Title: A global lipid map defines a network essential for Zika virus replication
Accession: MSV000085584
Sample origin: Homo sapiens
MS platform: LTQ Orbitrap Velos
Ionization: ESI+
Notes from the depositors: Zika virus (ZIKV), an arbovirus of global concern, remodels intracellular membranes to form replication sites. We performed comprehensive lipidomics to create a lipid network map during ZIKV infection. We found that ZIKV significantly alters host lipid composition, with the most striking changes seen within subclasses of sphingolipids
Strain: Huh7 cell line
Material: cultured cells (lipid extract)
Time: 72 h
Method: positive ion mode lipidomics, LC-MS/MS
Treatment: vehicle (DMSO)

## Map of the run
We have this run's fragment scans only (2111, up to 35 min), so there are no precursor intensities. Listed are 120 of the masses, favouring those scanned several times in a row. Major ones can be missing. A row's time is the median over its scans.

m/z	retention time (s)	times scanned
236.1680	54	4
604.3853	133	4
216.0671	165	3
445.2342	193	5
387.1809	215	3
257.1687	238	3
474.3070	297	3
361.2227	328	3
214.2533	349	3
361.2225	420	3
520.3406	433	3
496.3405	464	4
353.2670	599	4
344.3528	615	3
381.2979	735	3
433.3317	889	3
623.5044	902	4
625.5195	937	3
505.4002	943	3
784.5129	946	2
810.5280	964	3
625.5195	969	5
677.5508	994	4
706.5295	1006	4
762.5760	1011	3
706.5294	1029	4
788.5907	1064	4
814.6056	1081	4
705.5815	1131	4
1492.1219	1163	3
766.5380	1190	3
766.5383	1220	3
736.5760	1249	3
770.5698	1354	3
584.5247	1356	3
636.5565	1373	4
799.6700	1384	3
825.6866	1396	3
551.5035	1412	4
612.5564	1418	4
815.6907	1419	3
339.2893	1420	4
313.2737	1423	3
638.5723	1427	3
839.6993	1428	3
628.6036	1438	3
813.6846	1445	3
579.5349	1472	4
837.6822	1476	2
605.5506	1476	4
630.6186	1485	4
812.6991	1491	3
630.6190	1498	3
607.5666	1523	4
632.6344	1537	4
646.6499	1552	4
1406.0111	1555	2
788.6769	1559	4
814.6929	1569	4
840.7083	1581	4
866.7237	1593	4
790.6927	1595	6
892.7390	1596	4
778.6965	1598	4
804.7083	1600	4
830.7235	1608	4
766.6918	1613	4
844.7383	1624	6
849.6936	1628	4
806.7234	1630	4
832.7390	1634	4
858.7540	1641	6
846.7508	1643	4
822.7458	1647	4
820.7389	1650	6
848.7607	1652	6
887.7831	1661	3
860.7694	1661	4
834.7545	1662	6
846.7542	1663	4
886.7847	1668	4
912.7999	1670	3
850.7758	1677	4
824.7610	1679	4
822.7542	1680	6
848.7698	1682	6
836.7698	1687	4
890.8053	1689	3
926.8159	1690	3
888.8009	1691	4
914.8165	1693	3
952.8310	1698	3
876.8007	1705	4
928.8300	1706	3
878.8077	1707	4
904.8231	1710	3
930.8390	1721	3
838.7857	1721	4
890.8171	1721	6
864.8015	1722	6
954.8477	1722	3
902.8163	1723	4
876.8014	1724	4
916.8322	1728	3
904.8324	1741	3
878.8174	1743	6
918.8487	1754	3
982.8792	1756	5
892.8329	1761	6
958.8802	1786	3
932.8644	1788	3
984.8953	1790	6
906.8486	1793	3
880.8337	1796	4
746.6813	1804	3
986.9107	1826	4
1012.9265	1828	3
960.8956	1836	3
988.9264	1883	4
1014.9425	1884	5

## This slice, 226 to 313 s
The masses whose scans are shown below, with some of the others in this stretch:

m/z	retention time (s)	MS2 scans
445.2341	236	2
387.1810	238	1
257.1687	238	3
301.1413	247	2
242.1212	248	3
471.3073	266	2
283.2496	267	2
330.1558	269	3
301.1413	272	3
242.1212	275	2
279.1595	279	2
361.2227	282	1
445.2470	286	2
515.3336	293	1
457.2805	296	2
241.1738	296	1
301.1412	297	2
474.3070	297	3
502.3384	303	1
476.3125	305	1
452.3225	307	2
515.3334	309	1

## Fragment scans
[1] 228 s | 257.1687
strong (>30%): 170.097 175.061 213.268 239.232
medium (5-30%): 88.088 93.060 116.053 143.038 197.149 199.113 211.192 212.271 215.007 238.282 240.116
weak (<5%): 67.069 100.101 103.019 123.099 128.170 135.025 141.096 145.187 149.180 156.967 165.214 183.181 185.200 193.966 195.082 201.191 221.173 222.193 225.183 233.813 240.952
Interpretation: Small ions: 88.088 C3H10N3+.

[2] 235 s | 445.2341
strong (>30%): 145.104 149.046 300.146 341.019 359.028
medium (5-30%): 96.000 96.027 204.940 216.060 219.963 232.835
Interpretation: Likely siloxane background ion. This scan alone may not settle the call.

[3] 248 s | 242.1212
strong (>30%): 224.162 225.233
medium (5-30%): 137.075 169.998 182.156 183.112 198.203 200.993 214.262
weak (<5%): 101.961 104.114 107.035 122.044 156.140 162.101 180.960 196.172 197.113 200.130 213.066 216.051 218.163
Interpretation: Best ion formula, uncertain: C12H20NO2S+. This scan alone may not settle the call. Much of the strong signal is not assigned to this ion.

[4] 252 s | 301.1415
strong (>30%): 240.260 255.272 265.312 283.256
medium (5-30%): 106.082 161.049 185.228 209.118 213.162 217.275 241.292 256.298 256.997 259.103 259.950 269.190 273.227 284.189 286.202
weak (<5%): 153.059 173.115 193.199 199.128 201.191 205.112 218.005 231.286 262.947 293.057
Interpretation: The ion is C16H22NaO4+. Another ion of the same compound would help confirm this. Much of the strong signal is not assigned to this ion.

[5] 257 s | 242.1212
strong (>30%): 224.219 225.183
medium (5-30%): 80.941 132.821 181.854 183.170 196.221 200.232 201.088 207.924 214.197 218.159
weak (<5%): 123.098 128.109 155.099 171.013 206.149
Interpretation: Best ion formula, uncertain: C12H20NO2S+. This scan alone may not settle the call. Much of the strong signal is not assigned to this ion.

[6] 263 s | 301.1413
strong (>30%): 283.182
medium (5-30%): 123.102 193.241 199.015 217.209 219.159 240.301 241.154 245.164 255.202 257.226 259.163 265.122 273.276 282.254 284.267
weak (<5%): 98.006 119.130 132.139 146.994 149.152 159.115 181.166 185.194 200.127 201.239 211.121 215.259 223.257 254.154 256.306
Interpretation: The ion is C16H22NaO4+. Another ion of the same compound would help confirm this. Much of the strong signal is not assigned to this ion.

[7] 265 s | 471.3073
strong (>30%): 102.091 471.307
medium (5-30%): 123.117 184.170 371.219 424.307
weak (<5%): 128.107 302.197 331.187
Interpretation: Likely formula C24H42N2O7 ([M+H]+, ion C24H43N2O7+).

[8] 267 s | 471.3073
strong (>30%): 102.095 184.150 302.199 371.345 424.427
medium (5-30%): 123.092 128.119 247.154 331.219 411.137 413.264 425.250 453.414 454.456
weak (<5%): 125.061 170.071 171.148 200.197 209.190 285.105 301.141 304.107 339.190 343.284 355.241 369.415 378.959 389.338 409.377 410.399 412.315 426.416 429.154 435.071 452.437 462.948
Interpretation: Best ion formula, uncertain: C24H43N2O7+. This scan alone may not settle the call. Much of the strong signal is not assigned to this ion.

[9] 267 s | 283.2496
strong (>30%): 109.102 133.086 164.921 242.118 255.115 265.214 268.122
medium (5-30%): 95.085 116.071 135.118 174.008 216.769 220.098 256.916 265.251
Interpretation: No annotation.

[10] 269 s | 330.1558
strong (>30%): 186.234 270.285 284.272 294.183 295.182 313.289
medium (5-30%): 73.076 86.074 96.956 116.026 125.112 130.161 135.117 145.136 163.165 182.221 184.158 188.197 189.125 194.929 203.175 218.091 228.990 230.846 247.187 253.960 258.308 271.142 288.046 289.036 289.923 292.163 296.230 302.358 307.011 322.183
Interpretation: Small ions: 135.117 C10H15+, 73.076 C3H9N2+.

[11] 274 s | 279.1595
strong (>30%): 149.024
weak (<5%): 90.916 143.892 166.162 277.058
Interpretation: Likely formula C16H22O4 ([M+H]+, ion C16H23O4+). Likely class: Benzene and substituted derivatives.
Ranked candidates for C16H22O4 [M+H]+: Dibutyl phthalate, CCCCOC(=O)c1ccccc1C(=O)OCCCC: 0.27; Diisobutyl phthalate, CC(C)COC(=O)c1ccccc1C(=O)OCC(C)C: 0.08; Octyl hydrogen phthalate, CCCCCCCCOC(=O)c1ccccc1C(=O)O: 0.07; none of these: 0.58

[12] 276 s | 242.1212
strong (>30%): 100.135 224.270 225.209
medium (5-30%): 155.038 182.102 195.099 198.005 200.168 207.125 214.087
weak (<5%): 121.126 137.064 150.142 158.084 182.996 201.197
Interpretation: Best ion formula, uncertain: C12H20NO2S+. This scan alone may not settle the call. Much of the strong signal is not assigned to this ion.

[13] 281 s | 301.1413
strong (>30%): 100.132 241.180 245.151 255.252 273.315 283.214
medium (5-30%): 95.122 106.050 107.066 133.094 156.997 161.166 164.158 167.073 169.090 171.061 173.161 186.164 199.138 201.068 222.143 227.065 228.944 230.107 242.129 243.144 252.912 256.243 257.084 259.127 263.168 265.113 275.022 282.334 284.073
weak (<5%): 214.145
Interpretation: Best ion formula, uncertain: C16H22NaO4+. This scan alone may not settle the call. Much of the strong signal is not assigned to this ion.

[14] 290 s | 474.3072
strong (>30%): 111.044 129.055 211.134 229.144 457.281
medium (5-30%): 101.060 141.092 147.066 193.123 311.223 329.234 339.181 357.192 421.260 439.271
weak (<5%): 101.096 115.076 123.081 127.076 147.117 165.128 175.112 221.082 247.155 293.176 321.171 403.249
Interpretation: The ion is C24H44NO8+.

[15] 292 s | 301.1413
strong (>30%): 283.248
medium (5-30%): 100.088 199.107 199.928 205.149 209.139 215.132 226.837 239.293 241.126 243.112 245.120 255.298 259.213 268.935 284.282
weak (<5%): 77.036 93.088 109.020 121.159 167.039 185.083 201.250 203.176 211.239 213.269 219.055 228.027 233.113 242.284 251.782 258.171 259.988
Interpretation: Best ion formula, uncertain: C16H22NaO4+. This scan alone may not settle the call. Much of the strong signal is not assigned to this ion.

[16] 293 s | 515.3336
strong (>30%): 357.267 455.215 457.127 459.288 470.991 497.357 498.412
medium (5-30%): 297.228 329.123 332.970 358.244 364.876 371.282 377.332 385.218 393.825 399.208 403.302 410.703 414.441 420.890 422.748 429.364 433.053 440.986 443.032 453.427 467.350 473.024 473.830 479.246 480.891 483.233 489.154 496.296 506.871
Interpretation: The ion is C26H47N2O8+. Another ion of the same compound would help confirm this. Much of the strong signal is not assigned to this ion.

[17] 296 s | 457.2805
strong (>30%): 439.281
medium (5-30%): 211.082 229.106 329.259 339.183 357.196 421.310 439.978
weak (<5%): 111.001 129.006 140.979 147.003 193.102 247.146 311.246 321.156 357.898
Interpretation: Best ion formula, uncertain: C24H41O8+. This scan alone may not settle the call. Much of the strong signal is not assigned to this ion.

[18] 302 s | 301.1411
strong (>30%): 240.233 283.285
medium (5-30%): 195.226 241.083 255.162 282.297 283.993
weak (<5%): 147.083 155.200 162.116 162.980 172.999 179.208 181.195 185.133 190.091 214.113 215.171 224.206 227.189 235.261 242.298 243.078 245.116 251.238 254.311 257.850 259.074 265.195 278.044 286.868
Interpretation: Best ion formula, uncertain: C16H22NaO4+. This scan alone may not settle the call. Much of the strong signal is not assigned to this ion.

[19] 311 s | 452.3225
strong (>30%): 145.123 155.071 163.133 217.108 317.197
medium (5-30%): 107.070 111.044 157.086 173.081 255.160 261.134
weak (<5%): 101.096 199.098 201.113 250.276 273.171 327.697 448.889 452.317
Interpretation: [M+NH4]+ of C22H42O8, probably Bis[2-(2-butoxyethoxy)ethyl] hexandioate, CCCCOCCOCCOC(=O)CCCCC(=O)OCCOCCOCCCC.
Ranked candidates for C22H42O8 [M+NH4]+: Bis[2-(2-butoxyethoxy)ethyl] hexandioate, CCCCOCCOCCOC(=O)CCCCC(=O)OCCOCCOCCCC: 0.72; bis[2-[2-(2-methylpropoxy)ethoxy]ethyl] hexanedioate, CC(C)COCCOCCOC(=O)CCCCC(=O)OCCOCCOCC(C)C: 0.07; bis[2-(2-butoxyethoxy)ethyl] 3-methylpentanedioate, CCCCOCCOCCOC(=O)CC(C)CC(=O)OCCOCCOCCCC: 0.03; none of these: 0.18

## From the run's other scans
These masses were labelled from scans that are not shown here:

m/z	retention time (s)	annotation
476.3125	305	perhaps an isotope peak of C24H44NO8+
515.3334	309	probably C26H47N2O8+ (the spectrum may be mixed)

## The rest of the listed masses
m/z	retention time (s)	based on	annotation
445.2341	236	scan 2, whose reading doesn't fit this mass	unknown
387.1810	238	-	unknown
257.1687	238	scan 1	unknown
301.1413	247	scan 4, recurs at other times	probably C16H22NaO4+ (the spectrum may be mixed) (perhaps background, or a peak's tail)
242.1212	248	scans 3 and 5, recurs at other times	tentatively C12H20NO2S+ (the spectrum may be mixed) (perhaps background, or a peak's tail)
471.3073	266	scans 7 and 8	probably C24H42N2O7 [M+H]+
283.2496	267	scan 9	unknown
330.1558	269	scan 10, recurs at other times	unknown (perhaps background, or a peak's tail)
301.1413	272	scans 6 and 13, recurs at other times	probably C16H22NaO4+ (the spectrum may be mixed) (perhaps background, or a peak's tail)
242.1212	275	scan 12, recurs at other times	tentatively C12H20NO2S+ (the spectrum may be mixed) (perhaps background, or a peak's tail)
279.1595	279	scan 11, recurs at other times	probably C16H22O4 [M+H]+ (perhaps background, or a peak's tail)
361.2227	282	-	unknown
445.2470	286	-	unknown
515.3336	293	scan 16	probably C26H47N2O8+ (the spectrum may be mixed)
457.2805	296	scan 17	tentatively C24H41O8+ (the spectrum may be mixed)
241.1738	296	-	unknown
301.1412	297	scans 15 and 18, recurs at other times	tentatively C16H22NaO4+ (the spectrum may be mixed) (perhaps background, or a peak's tail)
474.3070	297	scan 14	C24H44NO8+
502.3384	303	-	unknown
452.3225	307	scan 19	likely Bis[2-(2-butoxyethoxy)ethyl] hexandioate, C22H42O8 [M+NH4]+, usually a lab contaminant